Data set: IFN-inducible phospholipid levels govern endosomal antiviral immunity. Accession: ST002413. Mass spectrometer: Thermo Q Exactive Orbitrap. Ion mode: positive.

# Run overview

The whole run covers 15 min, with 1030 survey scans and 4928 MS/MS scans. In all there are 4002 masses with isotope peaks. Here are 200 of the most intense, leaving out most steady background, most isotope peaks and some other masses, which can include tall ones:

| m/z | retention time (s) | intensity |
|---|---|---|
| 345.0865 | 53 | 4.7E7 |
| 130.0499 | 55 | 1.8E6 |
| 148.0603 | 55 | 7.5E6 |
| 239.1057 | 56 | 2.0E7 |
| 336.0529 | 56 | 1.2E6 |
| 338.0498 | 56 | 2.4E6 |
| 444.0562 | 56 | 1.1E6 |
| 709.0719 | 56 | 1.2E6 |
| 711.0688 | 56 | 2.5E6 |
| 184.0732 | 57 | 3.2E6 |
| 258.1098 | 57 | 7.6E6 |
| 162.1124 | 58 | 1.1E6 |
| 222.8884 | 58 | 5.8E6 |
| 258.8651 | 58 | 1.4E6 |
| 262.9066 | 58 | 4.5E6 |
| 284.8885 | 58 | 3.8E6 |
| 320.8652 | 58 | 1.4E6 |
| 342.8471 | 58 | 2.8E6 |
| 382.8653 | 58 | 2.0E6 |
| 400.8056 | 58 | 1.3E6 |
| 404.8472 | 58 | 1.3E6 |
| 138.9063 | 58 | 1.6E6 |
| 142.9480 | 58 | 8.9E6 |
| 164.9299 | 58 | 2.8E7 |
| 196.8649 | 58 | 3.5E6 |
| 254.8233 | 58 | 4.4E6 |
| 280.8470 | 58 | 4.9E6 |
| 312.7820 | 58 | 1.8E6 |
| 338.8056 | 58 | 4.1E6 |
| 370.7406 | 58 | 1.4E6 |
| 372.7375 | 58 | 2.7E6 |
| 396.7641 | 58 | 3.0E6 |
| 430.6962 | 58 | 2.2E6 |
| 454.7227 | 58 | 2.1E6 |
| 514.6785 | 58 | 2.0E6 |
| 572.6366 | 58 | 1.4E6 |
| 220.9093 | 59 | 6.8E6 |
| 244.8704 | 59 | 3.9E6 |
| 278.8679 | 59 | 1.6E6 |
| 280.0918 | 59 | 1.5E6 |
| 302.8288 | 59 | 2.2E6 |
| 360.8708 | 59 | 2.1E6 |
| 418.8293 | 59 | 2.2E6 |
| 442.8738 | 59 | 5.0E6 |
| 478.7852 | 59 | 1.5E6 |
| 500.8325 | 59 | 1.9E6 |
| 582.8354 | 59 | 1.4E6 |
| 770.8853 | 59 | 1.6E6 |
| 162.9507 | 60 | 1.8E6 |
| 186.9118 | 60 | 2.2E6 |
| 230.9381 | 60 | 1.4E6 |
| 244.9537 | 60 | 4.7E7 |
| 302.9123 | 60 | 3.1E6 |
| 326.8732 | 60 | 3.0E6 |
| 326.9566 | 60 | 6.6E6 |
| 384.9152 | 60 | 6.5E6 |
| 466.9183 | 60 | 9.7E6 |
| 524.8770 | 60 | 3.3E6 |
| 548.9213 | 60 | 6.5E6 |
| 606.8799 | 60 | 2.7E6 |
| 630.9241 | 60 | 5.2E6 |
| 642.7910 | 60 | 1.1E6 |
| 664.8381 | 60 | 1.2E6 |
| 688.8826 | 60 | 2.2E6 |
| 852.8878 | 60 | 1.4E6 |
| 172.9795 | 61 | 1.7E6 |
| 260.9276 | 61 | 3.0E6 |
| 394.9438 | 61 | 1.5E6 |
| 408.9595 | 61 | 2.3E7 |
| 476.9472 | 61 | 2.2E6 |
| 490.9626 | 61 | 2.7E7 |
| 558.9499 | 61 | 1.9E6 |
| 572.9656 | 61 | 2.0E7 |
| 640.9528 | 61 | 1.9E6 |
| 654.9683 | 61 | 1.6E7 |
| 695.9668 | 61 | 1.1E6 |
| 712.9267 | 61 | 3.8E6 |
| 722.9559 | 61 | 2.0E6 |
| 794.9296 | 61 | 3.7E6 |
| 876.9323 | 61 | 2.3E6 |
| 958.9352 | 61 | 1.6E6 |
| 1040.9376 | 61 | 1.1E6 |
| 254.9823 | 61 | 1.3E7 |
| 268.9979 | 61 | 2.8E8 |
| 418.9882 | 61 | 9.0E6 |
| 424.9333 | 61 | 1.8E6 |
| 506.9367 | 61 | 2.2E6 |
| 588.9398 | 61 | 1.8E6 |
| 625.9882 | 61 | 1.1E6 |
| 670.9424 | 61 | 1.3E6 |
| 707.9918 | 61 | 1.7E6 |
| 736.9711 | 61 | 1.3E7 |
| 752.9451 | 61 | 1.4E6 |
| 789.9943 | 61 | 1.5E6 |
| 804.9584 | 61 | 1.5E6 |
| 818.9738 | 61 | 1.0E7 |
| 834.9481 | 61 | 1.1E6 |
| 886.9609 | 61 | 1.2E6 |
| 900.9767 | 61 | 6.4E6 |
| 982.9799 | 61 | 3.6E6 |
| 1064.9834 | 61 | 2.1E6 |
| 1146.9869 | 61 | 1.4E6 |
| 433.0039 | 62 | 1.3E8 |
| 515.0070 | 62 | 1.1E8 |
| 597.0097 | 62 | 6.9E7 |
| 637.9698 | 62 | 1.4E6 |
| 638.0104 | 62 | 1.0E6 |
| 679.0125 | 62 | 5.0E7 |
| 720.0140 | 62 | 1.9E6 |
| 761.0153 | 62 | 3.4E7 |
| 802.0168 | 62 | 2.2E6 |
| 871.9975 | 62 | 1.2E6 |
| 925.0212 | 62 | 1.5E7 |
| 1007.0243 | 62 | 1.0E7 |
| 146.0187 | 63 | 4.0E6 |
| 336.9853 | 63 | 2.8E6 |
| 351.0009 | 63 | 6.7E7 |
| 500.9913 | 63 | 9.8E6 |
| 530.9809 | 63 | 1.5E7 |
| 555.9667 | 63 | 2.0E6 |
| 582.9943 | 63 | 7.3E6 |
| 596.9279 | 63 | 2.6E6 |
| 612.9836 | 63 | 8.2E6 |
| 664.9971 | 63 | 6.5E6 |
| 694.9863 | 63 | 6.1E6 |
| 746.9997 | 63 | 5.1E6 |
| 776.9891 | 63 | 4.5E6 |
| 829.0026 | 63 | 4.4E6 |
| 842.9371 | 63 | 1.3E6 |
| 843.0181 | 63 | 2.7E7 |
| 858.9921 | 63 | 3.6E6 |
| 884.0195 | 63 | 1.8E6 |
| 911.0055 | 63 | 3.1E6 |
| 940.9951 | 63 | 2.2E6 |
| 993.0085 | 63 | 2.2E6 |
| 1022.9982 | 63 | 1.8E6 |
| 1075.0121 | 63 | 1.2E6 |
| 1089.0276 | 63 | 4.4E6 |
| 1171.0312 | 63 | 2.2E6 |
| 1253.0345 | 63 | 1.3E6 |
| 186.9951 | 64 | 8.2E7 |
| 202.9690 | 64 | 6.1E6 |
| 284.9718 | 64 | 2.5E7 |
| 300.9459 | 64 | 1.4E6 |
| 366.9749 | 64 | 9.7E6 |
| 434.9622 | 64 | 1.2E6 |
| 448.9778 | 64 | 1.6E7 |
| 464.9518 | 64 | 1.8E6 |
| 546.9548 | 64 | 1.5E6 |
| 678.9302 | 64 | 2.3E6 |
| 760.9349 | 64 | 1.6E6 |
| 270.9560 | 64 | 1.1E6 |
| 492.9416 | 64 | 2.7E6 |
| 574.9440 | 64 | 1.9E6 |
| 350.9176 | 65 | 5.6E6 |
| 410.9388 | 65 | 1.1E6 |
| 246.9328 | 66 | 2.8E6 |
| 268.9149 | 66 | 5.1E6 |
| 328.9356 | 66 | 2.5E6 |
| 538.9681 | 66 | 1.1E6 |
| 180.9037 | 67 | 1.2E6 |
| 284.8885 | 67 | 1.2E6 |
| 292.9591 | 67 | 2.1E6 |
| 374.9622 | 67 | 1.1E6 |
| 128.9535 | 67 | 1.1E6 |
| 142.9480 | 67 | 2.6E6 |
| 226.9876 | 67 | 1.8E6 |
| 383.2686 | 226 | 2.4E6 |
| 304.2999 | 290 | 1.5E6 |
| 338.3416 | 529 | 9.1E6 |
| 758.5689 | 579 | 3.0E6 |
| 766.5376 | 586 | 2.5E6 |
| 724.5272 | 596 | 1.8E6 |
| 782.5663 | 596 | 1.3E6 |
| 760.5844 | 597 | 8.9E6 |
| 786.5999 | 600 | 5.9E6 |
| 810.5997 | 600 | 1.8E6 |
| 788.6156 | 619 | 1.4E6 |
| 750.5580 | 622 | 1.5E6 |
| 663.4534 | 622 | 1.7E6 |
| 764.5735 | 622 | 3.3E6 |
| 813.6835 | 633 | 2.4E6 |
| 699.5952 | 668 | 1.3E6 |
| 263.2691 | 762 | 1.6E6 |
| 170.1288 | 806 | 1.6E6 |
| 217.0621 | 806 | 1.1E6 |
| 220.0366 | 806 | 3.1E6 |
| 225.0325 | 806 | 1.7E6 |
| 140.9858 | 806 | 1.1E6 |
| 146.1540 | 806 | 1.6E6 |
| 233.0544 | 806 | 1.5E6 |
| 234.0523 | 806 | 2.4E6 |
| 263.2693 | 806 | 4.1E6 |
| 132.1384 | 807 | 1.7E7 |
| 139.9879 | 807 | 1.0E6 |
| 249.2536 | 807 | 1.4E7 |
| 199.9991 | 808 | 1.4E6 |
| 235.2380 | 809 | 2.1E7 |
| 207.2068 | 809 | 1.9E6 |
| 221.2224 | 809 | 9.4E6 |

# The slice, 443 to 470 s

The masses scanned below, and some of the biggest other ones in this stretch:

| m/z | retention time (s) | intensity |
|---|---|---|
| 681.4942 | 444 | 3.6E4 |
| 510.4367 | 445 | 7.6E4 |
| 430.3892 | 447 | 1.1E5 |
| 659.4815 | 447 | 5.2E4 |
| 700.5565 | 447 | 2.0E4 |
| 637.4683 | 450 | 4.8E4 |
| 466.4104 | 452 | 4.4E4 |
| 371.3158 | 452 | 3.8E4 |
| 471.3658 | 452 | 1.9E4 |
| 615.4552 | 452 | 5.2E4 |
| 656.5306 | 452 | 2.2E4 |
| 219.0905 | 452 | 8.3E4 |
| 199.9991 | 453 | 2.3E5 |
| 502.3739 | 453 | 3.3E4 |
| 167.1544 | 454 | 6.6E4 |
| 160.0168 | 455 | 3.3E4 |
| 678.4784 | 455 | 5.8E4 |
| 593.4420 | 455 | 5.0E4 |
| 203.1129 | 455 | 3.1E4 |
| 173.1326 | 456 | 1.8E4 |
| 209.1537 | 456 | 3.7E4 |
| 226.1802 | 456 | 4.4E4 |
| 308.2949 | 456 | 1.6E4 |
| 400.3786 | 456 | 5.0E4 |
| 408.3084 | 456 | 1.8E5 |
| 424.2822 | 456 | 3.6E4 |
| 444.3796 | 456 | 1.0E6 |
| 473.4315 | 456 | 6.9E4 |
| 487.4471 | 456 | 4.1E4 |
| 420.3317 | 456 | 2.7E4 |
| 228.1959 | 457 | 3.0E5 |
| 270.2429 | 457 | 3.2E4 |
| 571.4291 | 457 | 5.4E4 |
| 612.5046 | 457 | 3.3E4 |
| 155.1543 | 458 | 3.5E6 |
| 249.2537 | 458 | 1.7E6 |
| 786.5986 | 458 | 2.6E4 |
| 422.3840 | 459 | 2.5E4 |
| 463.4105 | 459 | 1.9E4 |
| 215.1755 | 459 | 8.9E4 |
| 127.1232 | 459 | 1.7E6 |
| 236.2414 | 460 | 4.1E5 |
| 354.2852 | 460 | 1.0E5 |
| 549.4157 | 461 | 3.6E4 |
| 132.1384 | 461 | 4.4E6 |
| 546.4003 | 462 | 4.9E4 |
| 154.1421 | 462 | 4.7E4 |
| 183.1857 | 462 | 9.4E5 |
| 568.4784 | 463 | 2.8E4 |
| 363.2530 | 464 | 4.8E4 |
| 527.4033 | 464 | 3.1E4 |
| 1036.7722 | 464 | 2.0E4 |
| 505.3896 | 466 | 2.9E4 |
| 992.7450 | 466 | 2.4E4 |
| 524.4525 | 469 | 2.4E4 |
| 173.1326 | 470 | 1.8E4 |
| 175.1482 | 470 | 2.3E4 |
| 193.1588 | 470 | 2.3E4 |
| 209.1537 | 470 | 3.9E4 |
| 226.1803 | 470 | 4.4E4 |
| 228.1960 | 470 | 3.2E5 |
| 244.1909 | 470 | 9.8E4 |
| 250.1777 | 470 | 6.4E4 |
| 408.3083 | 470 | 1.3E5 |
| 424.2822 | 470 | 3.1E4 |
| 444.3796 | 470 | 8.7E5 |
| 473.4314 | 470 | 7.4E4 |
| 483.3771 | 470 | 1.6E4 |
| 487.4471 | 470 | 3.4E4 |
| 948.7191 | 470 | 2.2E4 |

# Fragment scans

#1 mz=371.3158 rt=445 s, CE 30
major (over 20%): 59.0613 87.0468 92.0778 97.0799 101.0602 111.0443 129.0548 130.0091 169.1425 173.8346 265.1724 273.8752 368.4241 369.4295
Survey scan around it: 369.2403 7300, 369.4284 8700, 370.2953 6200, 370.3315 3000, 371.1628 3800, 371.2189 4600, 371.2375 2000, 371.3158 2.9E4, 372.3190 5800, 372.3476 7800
Ion formula probably C22H43O4+. This scan alone may not settle the call. Some main peaks are unassigned, so the spectrum may be mixed.

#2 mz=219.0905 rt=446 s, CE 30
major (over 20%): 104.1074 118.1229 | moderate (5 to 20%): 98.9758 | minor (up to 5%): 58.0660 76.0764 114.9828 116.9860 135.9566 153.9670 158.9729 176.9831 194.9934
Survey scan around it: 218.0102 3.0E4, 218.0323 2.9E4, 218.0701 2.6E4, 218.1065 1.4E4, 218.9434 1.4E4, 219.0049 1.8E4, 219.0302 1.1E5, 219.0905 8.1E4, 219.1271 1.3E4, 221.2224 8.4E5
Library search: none. No formula scored well. Low-mass fragments fit 118.1229 C6H16NO+, 104.1074 C5H14NO+. The spectrum may be mixed.

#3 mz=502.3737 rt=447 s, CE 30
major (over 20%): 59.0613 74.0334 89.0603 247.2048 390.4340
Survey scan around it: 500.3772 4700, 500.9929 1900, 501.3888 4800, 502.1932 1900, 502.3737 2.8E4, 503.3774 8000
Ion formula probably C27H52NO7+. Some main peaks are unassigned, so the spectrum may be mixed.

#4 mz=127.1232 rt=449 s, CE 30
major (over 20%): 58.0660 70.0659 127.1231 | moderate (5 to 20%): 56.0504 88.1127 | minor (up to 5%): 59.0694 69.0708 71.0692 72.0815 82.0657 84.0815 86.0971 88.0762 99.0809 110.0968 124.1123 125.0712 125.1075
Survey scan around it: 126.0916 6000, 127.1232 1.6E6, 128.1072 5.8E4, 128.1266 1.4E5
Ion C7H15N2+, likely [M+H]+ of C7H14N2; structure open.
Peak assignments:
- 127.1231 C7H15N2+ (precursor)
- 88.1127 C5H14N+ (C2HN lost)
- 72.0815 C4H10N+ (C3H5N lost)
- 70.0659 C4H8N+ (C3H7N lost)
- 58.0660 C3H8N+ (C4H7N lost)
- 56.0504 C3H6N+ (C4H9N lost)

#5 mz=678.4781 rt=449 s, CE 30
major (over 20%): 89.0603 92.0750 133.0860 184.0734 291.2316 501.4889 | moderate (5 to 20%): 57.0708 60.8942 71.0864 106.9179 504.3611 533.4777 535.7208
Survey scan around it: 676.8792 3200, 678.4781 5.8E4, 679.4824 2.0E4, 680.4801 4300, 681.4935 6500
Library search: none. No formula scored well. Low-mass fragments fit 89.0603 C4H9O2+, 71.0864 C5H11+.

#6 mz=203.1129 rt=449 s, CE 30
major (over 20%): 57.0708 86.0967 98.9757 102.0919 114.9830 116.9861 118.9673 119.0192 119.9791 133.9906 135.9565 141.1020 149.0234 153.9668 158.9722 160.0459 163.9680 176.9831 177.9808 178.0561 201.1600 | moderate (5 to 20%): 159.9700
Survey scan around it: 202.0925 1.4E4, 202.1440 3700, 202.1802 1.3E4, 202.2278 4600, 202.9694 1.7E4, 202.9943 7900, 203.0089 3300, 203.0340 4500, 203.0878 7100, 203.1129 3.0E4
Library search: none. No formula scored well. Low-mass fragments fit 102.0919 C5H12NO+. The spectrum may be mixed.

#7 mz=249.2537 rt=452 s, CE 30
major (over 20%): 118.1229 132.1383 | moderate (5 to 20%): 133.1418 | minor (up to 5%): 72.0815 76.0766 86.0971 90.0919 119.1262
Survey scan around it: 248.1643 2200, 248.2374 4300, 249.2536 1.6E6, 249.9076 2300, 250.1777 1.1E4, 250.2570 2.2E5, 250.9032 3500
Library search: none. No formula scored well. Low-mass fragments fit 132.1383 C7H18NO+, 118.1229 C6H16NO+.

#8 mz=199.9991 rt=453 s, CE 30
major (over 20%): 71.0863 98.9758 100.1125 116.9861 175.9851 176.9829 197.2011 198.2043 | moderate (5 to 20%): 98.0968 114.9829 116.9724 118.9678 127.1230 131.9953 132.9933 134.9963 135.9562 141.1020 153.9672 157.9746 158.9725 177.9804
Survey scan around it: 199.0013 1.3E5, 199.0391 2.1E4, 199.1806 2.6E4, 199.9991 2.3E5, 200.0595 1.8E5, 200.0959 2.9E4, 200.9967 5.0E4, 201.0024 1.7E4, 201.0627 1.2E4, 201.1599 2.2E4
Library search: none. No formula scored well. The spectrum may be mixed.

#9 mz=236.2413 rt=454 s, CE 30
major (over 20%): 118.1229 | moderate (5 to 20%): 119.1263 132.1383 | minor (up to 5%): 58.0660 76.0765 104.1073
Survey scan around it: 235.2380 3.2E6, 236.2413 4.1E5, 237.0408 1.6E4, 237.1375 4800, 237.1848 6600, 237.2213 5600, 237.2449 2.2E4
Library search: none. No formula scored well.

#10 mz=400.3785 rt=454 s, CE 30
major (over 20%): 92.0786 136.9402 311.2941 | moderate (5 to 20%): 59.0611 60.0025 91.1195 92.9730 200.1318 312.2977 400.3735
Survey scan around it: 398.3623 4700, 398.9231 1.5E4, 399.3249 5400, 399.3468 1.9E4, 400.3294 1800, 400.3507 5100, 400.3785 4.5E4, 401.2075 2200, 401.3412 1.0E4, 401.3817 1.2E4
Ion formula probably C24H50NO3+. Some main peaks are unassigned, so the spectrum may be mixed.

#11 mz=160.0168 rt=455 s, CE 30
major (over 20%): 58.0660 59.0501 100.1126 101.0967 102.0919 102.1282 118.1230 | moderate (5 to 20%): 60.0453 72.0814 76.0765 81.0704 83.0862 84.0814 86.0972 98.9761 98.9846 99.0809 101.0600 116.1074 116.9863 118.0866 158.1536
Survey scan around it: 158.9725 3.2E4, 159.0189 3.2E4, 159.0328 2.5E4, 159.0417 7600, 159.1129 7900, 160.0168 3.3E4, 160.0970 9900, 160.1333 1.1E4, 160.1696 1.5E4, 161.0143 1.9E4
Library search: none. No formula scored well. The spectrum may be mixed.

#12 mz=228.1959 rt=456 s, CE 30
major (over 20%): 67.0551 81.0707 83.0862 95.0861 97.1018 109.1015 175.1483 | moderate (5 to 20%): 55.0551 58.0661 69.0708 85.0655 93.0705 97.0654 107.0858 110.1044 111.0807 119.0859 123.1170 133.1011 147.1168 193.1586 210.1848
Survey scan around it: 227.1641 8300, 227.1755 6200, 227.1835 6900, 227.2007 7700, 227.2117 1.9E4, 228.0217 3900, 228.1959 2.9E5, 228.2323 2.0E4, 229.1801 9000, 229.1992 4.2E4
Composition C13H26NO2+; not identified further. Likely class: Fatty Acyls.
Peak assignments:
- 193.1586 C13H21O+ (H2O + NH3 lost)
- 175.1483 C13H19+ (2 H2O + NH3 lost)
- 147.1168 C11H15+
- 133.1011 C10H13+
- 123.1170 C9H15+
- 119.0859 C9H11+
- 111.0807 C7H11O+
- 109.1015 C8H13+
- 107.0858 C8H11+
- 97.1018 C7H13+
- 97.0654 C6H9O+
- 95.0861 C7H11+
- 93.0705 C7H9+
- 85.0655 C5H9O+
- 83.0862 C6H11+
- 81.0707 C6H9+
- 69.0708 C5H9+
- 67.0551 C5H7+
- 58.0661 C3H8N+
- 55.0551 C4H7+

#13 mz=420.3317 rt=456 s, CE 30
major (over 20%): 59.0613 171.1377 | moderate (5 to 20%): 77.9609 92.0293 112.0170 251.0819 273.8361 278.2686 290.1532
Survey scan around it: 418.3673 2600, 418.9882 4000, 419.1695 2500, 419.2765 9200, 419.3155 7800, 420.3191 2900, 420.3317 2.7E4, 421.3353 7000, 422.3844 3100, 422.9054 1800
Ion formula probably C22H46NO6+. This scan alone may not settle the call.

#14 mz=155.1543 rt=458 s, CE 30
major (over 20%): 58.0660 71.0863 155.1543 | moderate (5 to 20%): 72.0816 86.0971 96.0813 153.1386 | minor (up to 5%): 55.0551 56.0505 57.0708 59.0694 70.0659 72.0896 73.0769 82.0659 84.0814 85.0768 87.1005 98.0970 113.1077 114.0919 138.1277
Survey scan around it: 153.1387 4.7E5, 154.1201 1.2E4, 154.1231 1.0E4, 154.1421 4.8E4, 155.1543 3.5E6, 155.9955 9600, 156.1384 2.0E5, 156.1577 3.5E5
Composition C9H19N2+; not identified further.
Peak assignments:
- 155.1543 C9H19N2+ (precursor)
- 138.1277 C9H16N+ (NH3 lost)
- 98.0970 C6H12N+ (C3H7N lost)
- 96.0813 C6H10N+ (C3H9N lost)
- 86.0971 C5H12N+ (C4H7N lost)
- 84.0814 C5H10N+ (C4H9N lost)
- 72.0816 C4H10N+ (C5H9N lost)
- 71.0863 C5H11+ (C4H8N2 lost)
- 70.0659 C4H8N+ (C5H11N lost)
- 58.0660 C3H8N+ (C6H11N lost)
- 57.0708 C4H9+ (C5H10N2 lost)

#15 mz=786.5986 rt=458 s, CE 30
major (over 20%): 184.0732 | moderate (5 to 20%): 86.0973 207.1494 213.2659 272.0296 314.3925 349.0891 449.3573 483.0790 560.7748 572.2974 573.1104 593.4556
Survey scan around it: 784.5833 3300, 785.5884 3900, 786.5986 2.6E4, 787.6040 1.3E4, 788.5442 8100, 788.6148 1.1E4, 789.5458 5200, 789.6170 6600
Lipid: PC 36:2 (C44H84NO8P, [M+H]+).
Peak assignments:
- 593.4556 C32H66O7P+
- 184.0732 C5H15NO4P+
- 86.0973 C5H12N+

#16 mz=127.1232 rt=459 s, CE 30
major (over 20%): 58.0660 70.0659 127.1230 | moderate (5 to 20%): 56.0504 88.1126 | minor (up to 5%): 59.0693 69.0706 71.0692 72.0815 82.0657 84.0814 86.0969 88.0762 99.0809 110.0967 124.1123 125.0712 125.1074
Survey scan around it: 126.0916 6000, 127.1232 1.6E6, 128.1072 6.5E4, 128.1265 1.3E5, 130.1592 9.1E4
Ion C7H15N2+, likely [M+H]+ of C7H14N2; structure open.
Peak assignments:
- 127.1230 C7H15N2+ (precursor)
- 88.1126 C5H14N+ (C2HN lost)
- 72.0815 C4H10N+ (C3H5N lost)
- 70.0659 C4H8N+ (C3H7N lost)
- 58.0660 C3H8N+ (C4H7N lost)
- 56.0504 C3H6N+ (C4H9N lost)

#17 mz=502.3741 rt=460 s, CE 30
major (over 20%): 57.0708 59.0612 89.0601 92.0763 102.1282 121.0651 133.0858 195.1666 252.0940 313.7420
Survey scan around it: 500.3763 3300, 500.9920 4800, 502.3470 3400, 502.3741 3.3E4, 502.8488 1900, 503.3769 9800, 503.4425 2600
Ion formula probably C27H52NO7+.

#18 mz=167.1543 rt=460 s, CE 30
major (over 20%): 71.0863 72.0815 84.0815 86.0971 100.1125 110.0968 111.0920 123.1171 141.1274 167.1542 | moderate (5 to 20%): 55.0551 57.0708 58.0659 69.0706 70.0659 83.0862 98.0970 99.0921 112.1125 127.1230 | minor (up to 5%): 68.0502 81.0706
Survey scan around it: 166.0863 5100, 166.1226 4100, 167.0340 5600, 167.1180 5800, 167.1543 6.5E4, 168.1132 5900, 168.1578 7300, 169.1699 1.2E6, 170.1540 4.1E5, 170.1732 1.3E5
Composition C10H19N2+; not identified further.
Peak assignments:
- 167.1542 C10H19N2+ (precursor)
- 127.1230 C7H15N2+ (C3H4 lost)
- 123.1171 C9H15+ (CH4N2 lost)
- 112.1125 C7H14N+ (C3H5N lost)
- 111.0920 C6H11N2+ (C4H8 lost)
- 110.0968 C7H12N+ (C3H7N lost)
- 100.1125 C6H14N+ (C4H5N lost)
- 99.0921 C5H11N2+ (C5H8 lost)
- 98.0970 C6H12N+ (C4H7N lost)
- 86.0971 C5H12N+ (C5H7N lost)
- 84.0815 C5H10N+ (C5H9N lost)
- 83.0862 C6H11+ (C4H8N2 lost)
- 81.0706 C6H9+ (C4H10N2 lost)
- 72.0815 C4H10N+ (C6H9N lost)
- 71.0863 C5H11+ (C5H8N2 lost)
- 70.0659 C4H8N+ (C6H11N lost)
- 69.0706 C5H9+ (C5H10N2 lost)
- 68.0502 C4H6N+ (C6H13N lost)
- 58.0659 C3H8N+
- 57.0708 C4H9+
- 55.0551 C4H7+

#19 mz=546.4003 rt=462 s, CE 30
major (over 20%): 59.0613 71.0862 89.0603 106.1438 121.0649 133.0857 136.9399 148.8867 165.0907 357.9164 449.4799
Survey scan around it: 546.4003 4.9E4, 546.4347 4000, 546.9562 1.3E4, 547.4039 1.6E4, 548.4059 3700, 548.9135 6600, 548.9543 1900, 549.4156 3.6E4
Ion formula probably C29H56NO8+. The call may need more than this one scan.

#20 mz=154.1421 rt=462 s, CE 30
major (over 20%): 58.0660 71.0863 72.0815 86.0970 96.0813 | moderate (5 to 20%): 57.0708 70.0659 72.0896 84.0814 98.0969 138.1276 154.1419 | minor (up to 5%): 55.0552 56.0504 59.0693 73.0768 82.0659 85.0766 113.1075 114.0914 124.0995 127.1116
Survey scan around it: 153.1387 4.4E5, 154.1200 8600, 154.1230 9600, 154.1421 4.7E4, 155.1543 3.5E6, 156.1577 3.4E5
Composition C9H17N2+; not identified further. What was isolated is the M+1 isotope of that ion.

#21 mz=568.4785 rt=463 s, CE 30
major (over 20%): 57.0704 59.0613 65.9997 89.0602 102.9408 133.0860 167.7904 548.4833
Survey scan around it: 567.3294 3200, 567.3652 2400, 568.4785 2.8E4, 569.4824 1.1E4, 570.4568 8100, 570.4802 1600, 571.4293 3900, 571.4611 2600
Ion C30H66NO8+, likely [M+NH4]+ of C30H62O8; structure open.
Peak assignments:
- 57.0704 C4H9+
Structure candidates for C30H62O8 [M+NH4]+, most likely first:
- CCCCCCCCCCCCCCCCOCCOCCOCCOCCOCCOCCOCCO: 46%
- CCCCCCCCOCCOCCOCCOCCOCCOCCOCCOCCCCCCCC: 13%
- CCCCCCCCCCOCCOCCOCCOCCOCCOCCOCCOCCCCCC: 9%
- not listed: 32%

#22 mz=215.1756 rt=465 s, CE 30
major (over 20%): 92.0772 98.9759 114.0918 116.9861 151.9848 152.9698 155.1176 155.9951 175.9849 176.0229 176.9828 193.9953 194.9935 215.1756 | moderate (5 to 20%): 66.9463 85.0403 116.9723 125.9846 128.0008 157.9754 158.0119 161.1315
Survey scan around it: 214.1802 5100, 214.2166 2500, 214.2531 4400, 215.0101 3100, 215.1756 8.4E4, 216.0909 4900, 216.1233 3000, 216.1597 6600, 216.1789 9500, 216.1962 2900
Ion formula probably C11H23N2O2+. The call may need more than this one scan. Some main peaks are unassigned, so the spectrum may be mixed.

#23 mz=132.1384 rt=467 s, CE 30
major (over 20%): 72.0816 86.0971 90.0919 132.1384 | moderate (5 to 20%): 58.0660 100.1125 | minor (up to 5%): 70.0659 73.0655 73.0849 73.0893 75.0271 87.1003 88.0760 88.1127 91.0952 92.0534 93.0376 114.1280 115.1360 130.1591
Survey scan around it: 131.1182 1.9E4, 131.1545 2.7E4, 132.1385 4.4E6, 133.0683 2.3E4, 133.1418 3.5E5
Composition C7H18NO+; not identified further. Likely class: Organonitrogen compounds.
Peak assignments:
- 132.1384 C7H18NO+ (precursor)
- 114.1280 C7H16N+ (H2O lost)
- 100.1125 C6H14N+ (CH4O lost)
- 90.0919 C4H12NO+ (C3H6 lost)
- 88.1127 C5H14N+ (C2H4O lost)
- 86.0971 C5H12N+ (C2H6O lost)
- 72.0816 C4H10N+ (C3H8O lost)
- 58.0660 C3H8N+ (C4H10O lost)

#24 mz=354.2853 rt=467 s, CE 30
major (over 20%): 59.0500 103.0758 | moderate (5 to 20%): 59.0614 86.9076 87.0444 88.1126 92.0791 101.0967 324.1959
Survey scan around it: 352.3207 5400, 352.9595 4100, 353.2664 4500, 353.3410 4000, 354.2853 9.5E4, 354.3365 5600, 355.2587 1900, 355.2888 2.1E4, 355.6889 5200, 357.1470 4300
Ion C17H40NO6+, likely [M+NH4]+ of C17H36O6; structure open. Likely class: Organooxygen compounds.
Peak assignments:
- 103.0758 C5H11O2+
- 101.0967 C6H13O+
- 87.0444 C4H7O2+
- 59.0500 C3H7O+
Structure candidates for C17H36O6 [M+NH4]+, most likely first:
- CCCCOCCOCCOCOCCOCCOCCCC: 40%
- not listed: 60%

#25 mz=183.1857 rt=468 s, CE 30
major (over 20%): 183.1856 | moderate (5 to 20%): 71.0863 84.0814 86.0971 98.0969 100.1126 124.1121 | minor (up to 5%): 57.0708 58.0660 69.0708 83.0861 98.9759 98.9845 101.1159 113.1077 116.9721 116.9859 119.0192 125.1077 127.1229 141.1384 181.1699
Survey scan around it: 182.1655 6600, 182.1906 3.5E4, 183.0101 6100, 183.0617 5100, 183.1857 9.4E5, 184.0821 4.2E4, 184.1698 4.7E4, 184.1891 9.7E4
Composition C11H23N2+; not identified further.
Peak assignments:
- 183.1856 C11H23N2+ (precursor)
- 141.1384 C8H17N2+ (C3H6 lost)
- 127.1229 C7H15N2+ (C4H8 lost)
- 125.1077 C7H13N2+ (C4H10 lost)
- 124.1121 C8H14N+ (C3H9N lost)
- 113.1077 C6H13N2+ (C5H10 lost)
- 100.1126 C6H14N+ (C5H9N lost)
- 98.0969 C6H12N+ (C5H11N lost)
- 86.0971 C5H12N+ (C6H11N lost)
- 84.0814 C5H10N+ (C6H13N lost)
- 83.0861 C6H11+
- 71.0863 C5H11+
- 69.0708 C5H9+
- 58.0660 C3H8N+
- 57.0708 C4H9+

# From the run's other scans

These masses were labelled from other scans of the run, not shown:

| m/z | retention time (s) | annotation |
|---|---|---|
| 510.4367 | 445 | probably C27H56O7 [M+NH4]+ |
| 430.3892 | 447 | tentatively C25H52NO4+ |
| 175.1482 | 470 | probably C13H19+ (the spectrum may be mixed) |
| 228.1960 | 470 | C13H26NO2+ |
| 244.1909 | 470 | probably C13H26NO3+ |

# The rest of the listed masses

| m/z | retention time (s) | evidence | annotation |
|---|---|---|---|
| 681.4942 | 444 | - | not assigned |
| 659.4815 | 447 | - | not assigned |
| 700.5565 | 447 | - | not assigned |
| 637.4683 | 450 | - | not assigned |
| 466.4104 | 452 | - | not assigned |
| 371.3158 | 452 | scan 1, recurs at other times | tentatively C22H43O4+ (the spectrum may be mixed) (perhaps background, or a peak's tail) |
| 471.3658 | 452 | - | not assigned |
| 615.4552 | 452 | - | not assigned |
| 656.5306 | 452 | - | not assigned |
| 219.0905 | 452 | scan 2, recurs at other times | not assigned (perhaps background, or a peak's tail) |
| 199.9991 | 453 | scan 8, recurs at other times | not assigned (perhaps background, or a peak's tail) |
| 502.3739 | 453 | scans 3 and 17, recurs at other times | tentatively C27H52NO7+ (the spectrum may be mixed) (perhaps background, or a peak's tail) |
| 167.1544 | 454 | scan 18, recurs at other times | C10H19N2+ (perhaps background, or a peak's tail) |
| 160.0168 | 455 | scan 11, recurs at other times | not assigned (perhaps background, or a peak's tail) |
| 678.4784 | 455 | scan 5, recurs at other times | not assigned (perhaps background, or a peak's tail) |
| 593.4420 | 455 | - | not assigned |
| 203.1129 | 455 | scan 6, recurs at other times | not assigned (perhaps background, or a peak's tail) |
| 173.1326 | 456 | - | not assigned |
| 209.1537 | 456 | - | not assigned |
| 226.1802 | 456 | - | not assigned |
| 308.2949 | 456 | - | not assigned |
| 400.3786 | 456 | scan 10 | tentatively C24H50NO3+ (the spectrum may be mixed) |
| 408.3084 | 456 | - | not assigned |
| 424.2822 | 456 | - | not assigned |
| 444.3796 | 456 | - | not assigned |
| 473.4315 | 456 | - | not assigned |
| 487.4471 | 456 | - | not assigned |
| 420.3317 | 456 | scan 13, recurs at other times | tentatively C22H46NO6+ (perhaps background, or a peak's tail) |
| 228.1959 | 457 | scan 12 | C13H26NO2+ |
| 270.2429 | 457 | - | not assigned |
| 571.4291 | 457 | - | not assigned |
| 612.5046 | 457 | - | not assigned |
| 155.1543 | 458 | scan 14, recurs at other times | C9H19N2+ (perhaps background, or a peak's tail) |
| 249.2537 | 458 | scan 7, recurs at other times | not assigned (perhaps background, or a peak's tail) |
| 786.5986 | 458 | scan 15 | PC 36:2, C44H84NO8P [M+H]+ |
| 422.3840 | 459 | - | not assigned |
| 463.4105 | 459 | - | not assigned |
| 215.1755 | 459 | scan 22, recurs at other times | tentatively C11H23N2O2+ (the spectrum may be mixed) (perhaps background, or a peak's tail) |
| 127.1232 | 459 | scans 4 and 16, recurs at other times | probably C7H14N2 [M+H]+ (perhaps background, or a peak's tail) |
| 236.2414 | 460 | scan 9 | not assigned |
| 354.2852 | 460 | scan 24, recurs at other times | probably C17H36O6 [M+NH4]+ (perhaps background, or a peak's tail) |
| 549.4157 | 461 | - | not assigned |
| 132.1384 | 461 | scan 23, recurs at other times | C7H18NO+ (perhaps background, or a peak's tail) |
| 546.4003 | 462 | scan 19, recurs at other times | tentatively C29H56NO8+ (perhaps background, or a peak's tail) |
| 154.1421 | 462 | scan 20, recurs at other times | perhaps an isotope peak of C9H17N2+ (perhaps background, or a peak's tail) |
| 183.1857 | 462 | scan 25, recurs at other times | C11H23N2+ (perhaps background, or a peak's tail) |
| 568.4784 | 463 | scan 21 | probably C30H62O8 [M+NH4]+ |
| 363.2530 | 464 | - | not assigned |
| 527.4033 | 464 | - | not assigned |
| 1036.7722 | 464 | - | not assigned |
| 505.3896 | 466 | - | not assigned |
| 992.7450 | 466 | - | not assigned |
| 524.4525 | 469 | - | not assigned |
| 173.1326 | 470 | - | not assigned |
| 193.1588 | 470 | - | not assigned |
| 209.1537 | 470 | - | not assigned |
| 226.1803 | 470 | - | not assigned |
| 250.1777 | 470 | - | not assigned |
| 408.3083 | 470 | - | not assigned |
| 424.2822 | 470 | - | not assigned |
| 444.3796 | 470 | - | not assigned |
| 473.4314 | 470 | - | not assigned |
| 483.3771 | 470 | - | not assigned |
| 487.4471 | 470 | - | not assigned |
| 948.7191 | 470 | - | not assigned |